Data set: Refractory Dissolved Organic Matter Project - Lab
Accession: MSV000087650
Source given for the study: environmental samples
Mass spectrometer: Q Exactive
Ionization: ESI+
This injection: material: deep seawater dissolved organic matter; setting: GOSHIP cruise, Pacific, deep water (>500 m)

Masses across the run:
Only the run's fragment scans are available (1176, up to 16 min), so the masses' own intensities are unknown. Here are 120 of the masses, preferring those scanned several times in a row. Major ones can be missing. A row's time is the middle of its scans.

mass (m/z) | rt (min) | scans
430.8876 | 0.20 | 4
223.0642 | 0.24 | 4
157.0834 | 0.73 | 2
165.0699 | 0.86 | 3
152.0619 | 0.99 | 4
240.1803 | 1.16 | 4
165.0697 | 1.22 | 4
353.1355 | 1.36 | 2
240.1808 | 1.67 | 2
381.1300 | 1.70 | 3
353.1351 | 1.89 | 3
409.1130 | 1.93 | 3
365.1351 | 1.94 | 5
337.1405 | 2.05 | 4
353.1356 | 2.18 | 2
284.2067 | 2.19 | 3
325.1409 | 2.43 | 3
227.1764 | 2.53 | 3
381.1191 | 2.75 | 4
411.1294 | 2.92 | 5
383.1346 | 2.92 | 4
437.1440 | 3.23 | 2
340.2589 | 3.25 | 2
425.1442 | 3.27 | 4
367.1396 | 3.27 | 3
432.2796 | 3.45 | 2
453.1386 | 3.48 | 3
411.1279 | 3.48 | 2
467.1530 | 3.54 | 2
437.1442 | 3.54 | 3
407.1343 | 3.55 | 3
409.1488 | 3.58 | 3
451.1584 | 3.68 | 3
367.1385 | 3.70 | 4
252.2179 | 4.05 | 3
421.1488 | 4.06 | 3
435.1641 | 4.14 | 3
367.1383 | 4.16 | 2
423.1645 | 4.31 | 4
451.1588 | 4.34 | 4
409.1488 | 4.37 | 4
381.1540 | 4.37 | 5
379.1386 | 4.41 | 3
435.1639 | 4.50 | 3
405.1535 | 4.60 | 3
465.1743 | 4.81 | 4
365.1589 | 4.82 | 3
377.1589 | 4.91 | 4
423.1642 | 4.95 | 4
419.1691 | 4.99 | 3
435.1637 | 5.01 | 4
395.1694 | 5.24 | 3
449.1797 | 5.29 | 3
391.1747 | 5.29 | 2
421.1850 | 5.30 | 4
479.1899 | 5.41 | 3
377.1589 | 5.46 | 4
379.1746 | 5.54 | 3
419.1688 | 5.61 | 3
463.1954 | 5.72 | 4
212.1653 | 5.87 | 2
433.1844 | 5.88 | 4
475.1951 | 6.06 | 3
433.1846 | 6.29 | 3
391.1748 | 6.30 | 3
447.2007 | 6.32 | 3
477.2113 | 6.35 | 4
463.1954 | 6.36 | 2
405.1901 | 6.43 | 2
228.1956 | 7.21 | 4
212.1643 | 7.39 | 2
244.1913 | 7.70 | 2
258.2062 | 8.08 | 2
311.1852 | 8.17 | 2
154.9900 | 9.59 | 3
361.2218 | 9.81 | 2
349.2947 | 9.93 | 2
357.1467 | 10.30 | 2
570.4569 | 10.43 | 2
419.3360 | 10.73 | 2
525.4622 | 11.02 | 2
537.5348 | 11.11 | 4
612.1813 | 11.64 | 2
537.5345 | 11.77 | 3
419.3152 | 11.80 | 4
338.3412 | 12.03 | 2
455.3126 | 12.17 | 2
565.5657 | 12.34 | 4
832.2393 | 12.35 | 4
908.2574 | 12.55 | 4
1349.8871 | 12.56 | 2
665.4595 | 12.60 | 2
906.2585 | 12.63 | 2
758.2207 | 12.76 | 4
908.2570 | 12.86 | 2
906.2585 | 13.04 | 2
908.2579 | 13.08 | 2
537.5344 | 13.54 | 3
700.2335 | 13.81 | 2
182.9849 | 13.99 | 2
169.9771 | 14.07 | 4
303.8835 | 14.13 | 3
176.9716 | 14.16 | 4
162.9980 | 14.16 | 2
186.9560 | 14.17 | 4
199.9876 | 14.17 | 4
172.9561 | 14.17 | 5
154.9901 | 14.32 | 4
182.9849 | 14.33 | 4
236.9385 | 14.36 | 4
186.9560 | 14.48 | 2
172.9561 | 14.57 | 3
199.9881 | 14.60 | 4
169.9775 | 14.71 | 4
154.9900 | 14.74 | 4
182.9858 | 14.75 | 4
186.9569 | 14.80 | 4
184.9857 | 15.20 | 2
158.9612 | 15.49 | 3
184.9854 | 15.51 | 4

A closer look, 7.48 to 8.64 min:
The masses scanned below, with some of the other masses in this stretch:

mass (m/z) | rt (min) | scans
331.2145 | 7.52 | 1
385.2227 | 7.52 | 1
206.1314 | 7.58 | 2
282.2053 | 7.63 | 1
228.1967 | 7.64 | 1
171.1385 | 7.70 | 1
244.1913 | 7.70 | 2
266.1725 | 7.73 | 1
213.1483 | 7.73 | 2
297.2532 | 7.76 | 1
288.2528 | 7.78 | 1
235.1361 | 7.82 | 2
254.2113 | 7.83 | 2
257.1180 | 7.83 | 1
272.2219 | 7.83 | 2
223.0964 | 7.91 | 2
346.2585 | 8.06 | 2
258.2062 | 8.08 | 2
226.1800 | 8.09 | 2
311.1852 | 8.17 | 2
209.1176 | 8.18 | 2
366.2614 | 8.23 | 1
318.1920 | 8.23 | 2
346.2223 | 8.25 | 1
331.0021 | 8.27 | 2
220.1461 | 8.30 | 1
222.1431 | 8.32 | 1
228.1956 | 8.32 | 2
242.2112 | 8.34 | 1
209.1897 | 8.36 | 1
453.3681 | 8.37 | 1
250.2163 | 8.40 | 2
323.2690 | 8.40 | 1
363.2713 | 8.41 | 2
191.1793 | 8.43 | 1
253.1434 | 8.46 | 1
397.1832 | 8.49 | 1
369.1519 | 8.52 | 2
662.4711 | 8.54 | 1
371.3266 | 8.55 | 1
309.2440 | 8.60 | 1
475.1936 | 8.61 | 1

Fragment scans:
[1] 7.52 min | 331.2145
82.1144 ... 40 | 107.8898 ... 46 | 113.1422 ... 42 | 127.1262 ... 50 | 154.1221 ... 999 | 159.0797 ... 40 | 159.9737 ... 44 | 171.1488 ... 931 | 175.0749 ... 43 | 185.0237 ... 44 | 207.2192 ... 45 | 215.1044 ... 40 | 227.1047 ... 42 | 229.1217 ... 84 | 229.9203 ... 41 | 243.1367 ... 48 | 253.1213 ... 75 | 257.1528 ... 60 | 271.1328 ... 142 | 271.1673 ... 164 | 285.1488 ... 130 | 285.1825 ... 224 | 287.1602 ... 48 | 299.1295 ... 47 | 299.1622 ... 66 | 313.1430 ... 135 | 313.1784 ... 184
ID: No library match. No formula scored well. Fragments with one fitting formula: 171.1488 C9H19N2O+, 154.1221 C9H16NO+.

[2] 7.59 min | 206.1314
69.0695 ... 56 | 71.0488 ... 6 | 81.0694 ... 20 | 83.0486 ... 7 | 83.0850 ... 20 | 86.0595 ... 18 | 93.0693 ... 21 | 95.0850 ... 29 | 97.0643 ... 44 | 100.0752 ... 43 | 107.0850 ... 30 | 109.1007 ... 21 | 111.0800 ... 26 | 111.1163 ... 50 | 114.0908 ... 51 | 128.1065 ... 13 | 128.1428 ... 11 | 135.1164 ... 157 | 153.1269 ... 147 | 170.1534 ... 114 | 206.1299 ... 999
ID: Ion formula probably C10H21ClNO+.
Fragment ions: 69.0695 = C5H9+ (C5H12ClNO lost) | 71.0488 = C4H7O+ (C6H14ClN lost) | 81.0694 = C6H9+ | 83.0486 = C5H7O+ | 83.0850 = C6H11+ (C4H10ClNO lost) | 86.0595 = C4H8NO+ (C6H13Cl lost) | 93.0693 = C7H9+ | 95.0850 = C7H11+ | 97.0643 = C6H9O+ | 100.0752 = C5H10NO+ (C5H11Cl lost) | 107.0850 = C8H11+ | 109.1007 = C8H13+ | 111.0800 = C7H11O+ | 111.1163 = C8H15+ (C2H6ClNO lost) | 114.0908 = C6H12NO+ (C4H9Cl lost) | 128.1065 = C7H14NO+ (C3H7Cl lost) | 128.1428 = C8H18N+ (C2H3ClO lost) | 170.1534 = C10H20NO+ (HCl lost) | 206.1299 = precursor

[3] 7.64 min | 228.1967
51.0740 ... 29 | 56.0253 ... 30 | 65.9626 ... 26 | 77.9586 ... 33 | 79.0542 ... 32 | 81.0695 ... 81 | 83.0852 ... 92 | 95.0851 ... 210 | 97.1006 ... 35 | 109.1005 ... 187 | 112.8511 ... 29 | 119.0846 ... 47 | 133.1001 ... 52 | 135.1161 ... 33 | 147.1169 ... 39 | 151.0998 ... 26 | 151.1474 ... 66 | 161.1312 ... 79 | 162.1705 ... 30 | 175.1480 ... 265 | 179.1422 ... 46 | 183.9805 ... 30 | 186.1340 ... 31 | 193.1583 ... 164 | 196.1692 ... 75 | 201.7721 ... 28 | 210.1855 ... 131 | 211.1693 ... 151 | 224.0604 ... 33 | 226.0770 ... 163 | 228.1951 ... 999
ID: C13H26NO2+; most likely C13H25NO2 as [M+H]+. No structure assigned.
Fragment ions: 79.0542 = C6H7+ | 81.0695 = C6H9+ (C7H17NO2 lost) | 83.0852 = C6H11+ (C7H15NO2 lost) | 95.0851 = C7H11+ (C6H15NO2 lost) | 97.1006 = C7H13+ (C6H13NO2 lost) | 109.1005 = C8H13+ (C5H13NO2 lost) | 119.0846 = C9H11+ | 133.1001 = C10H13+ | 135.1161 = C10H15+ | 147.1169 = C11H15+ | 151.1474 = C11H19+ (C2H7NO2 lost) | 161.1312 = C12H17+ | 175.1480 = C13H19+ (2 H2O + NH3 lost) | 179.1422 = C12H19O+ | 193.1583 = C13H21O+ (H2O + NH3 lost) | 196.1692 = C12H22NO+ (CH4O lost) | 210.1855 = C13H24NO+ (H2O lost) | 211.1693 = C13H23O2+ (NH3 lost) | 228.1951 = precursor
Possible structures for C13H25NO2 [M+H]+ (probability): 13-aminotridec-8-enoic acid, NCCCCC=CCCCCCCC(=O)O (0.26) | not listed (0.74)

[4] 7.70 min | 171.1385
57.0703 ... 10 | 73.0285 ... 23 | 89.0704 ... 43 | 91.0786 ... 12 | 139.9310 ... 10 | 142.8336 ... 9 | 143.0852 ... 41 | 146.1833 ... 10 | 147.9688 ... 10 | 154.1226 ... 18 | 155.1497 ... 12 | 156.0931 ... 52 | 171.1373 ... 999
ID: C10H19O2+; most likely C10H18O2 as [M+H]+. No structure assigned.

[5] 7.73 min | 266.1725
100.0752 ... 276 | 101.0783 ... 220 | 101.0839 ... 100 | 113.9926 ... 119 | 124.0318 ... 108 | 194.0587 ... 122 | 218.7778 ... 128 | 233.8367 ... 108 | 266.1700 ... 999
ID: Composition C13H25NNaO3+; not identified further. This ion alone may not settle the call.

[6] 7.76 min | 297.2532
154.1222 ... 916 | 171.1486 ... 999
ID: Ion formula probably C17H33N2O2+.
Fragment ions: 154.1222 = C9H16NO+ (C8H17NO lost) | 171.1486 = C9H19N2O+ (C8H14O lost)
Possible structures for C17H32N2O2 [M+H]+ (probability): N-[3-(2-oxoazepan-1-yl)propyl]octanamide, CCCCCCCC(=O)NCCCN1CCCCCC1=O (0.13) | not listed (0.87)

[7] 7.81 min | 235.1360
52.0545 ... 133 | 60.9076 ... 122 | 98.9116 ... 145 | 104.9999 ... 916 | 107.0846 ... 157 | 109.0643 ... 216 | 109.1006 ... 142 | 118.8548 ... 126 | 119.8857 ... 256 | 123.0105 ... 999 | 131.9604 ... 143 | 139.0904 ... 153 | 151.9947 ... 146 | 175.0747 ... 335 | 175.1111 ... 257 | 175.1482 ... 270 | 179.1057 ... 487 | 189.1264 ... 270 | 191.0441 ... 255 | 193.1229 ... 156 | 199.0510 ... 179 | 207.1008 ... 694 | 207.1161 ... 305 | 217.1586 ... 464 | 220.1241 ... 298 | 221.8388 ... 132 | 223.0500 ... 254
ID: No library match. No formula scored well.

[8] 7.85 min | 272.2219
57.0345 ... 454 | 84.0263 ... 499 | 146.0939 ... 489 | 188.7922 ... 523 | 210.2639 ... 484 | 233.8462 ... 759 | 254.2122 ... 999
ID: Ion formula probably C15H30NO3+.

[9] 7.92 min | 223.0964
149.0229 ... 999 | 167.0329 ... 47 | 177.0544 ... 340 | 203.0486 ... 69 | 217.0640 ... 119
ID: Tentatively Diethyl phthalate, CCOC(=O)c1ccccc1C(=O)OCC (C12H14O4, [M+H]+).
Fragment ions: 149.0229 = C8H5O3+ (C4H10O lost) | 167.0329 = C8H7O4+ (C4H8 lost) | 177.0544 = C10H9O3+ (C2H6O lost)
Possible structures for C12H14O4 [M+H]+ (probability): Diethyl phthalate, CCOC(=O)c1ccccc1C(=O)OCC (0.63) | not listed (0.37)

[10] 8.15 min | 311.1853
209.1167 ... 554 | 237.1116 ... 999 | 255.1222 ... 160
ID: C17H27O5+; most likely C17H26O5 as [M+H]+. No structure assigned.
Fragment ions: 209.1167 = C12H17O3+ (C5H10O2 lost) | 237.1116 = C13H17O4+ (C4H10O lost) | 255.1222 = C13H19O5+ (C4H8 lost)

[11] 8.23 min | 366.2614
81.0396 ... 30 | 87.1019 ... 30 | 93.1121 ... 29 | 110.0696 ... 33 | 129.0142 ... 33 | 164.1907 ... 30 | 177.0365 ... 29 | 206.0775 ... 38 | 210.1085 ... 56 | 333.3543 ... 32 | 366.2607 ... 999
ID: Ion formula probably C19H37NNaO4+. This ion alone may not settle the call.

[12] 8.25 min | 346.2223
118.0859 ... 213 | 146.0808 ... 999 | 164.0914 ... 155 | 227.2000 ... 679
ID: Ion formula probably C17H32NO6+. This scan alone may not settle the call.
Fragment ions: 118.0859 = C5H12NO2+ | 146.0808 = C6H12NO3+ | 164.0914 = C6H14NO4+ (C11H18O2 lost) | 227.2000 = C14H27O2+ (C3H5NO4 lost)

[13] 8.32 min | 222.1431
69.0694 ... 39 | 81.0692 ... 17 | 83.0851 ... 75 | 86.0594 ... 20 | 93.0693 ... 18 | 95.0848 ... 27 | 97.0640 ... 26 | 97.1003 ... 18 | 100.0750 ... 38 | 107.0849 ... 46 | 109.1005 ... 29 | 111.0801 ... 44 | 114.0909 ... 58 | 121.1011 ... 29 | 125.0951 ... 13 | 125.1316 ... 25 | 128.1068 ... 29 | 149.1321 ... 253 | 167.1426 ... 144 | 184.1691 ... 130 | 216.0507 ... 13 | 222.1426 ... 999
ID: Ion formula probably C11H23ClNO+. The selected precursor is its M+2 isotope peak.

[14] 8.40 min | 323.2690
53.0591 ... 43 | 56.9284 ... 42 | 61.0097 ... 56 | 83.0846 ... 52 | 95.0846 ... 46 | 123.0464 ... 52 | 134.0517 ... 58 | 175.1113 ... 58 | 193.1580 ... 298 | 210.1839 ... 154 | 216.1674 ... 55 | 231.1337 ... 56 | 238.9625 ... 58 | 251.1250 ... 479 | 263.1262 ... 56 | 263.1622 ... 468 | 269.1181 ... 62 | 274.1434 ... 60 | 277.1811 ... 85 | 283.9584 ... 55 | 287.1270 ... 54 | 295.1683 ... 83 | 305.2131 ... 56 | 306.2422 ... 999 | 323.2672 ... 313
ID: Ion formula probably C19H35N2O2+.
Fragment ions: 83.0846 = C6H11+ | 95.0846 = C7H11+ | 175.1113 = C12H15O+ | 193.1580 = C13H21O+ (C6H14N2O lost) | 210.1839 = C13H24NO+ (C6H11NO lost) | 306.2422 = C19H32NO2+ (NH3 lost) | 323.2672 = precursor

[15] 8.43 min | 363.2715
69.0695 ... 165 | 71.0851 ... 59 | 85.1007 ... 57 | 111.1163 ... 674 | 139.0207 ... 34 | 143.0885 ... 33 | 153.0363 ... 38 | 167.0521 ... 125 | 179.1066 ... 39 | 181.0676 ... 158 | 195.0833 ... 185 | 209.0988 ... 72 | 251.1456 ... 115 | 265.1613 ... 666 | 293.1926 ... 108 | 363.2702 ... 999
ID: Ion formula probably C23H39OS+.
Fragment ions: 69.0695 = C5H9+ | 71.0851 = C5H11+ | 85.1007 = C6H13+ | 111.1163 = C8H15+ | 139.0207 = C7H7OS+ | 143.0885 = C8H15S+ | 153.0363 = C8H9OS+ | 167.0521 = C9H11OS+ (C14H28 lost) | 181.0676 = C10H13OS+ (C13H26 lost) | 195.0833 = C11H15OS+ (C12H24 lost) | 209.0988 = C12H17OS+ (C11H22 lost) | 251.1456 = C15H23OS+ (C8H16 lost) | 265.1613 = C16H25OS+ (C7H14 lost) | 293.1926 = C18H29OS+ (C5H10 lost) | 363.2702 = precursor

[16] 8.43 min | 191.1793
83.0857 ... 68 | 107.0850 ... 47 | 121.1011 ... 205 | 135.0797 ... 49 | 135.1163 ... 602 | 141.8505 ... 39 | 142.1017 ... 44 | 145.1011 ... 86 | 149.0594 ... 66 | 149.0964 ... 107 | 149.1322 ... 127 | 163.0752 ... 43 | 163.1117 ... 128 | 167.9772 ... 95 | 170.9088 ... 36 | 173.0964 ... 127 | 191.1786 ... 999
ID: Composition C14H23+; not identified further.
Fragment ions: 83.0857 = C6H11+ (C8H12 lost) | 107.0850 = C8H11+ (C6H12 lost) | 121.1011 = C9H13+ (C5H10 lost) | 135.1163 = C10H15+ (C4H8 lost) | 149.1322 = C11H17+ (C3H6 lost) | 191.1786 = precursor

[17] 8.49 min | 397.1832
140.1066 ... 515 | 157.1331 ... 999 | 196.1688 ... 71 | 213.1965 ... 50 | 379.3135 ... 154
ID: Composition C18H30NaO8+; not identified further. This scan alone may not settle the call. Much of the strong signal is not assigned to this ion.

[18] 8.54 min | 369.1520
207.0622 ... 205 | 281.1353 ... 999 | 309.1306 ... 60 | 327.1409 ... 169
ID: Ion formula probably C16H26NaO8+.
Fragment ions: 207.0622 = C9H12NaO4+ (C7H14O4 lost) | 281.1353 = C13H22NaO5+ (C3H4O3 lost) | 309.1306 = C14H22NaO6+ (C2H4O2 lost) | 327.1409 = C14H24NaO7+ (C2H2O lost)

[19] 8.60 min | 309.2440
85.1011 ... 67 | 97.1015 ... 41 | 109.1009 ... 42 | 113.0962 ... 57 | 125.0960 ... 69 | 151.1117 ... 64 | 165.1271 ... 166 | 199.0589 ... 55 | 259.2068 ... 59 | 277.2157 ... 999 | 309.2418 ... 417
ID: Composition C19H33O3+; not identified further.
Fragment ions: 85.1011 = C6H13+ | 97.1015 = C7H13+ | 109.1009 = C8H13+ | 113.0962 = C7H13O+ (C12H20O2 lost) | 125.0960 = C8H13O+ (C11H20O2 lost) | 151.1117 = C10H15O+ (C9H18O2 lost) | 165.1271 = C11H17O+ (C8H16O2 lost) | 277.2157 = C18H29O2+ (CH4O lost) | 309.2418 = precursor

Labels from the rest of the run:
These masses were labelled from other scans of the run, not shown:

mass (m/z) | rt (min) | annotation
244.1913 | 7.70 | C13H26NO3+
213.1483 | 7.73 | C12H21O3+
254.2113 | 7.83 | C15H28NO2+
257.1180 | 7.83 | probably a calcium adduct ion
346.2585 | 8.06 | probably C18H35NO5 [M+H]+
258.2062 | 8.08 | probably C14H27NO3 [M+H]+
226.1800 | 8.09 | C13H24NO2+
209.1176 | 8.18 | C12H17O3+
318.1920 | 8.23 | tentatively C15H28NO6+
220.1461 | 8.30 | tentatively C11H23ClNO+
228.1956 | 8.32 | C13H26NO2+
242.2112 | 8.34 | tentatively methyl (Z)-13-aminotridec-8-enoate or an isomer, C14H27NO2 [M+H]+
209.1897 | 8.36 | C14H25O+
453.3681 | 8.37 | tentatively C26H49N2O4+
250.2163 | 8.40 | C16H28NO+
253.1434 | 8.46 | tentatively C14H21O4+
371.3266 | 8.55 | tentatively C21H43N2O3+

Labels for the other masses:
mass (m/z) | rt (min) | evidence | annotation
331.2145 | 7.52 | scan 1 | unassigned
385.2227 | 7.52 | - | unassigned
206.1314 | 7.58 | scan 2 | tentatively C10H21ClNO+
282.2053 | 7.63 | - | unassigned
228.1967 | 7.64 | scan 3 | probably C13H25NO2 [M+H]+
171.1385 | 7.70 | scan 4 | probably C10H18O2 [M+H]+
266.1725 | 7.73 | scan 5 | probably C13H25NNaO3+
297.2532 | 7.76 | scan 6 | tentatively C17H33N2O2+
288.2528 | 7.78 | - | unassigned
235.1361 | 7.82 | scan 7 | unassigned
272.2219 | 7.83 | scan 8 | tentatively C15H30NO3+
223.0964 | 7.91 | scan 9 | tentatively Diethyl phthalate, C12H14O4 [M+H]+, usually a lab contaminant
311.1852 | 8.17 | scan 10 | probably C17H26O5 [M+H]+
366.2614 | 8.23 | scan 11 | tentatively C19H37NNaO4+
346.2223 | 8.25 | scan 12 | tentatively C17H32NO6+
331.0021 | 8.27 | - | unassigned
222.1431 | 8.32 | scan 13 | perhaps an isotope peak of C11H23ClNO+
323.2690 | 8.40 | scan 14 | tentatively C19H35N2O2+
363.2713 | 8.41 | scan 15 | tentatively C23H39OS+
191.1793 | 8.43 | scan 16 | C14H23+
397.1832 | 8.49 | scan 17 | probably C18H30NaO8+ (the spectrum may be mixed)
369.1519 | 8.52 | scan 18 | tentatively C16H26NaO8+
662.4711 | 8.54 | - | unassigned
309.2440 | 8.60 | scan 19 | C19H33O3+
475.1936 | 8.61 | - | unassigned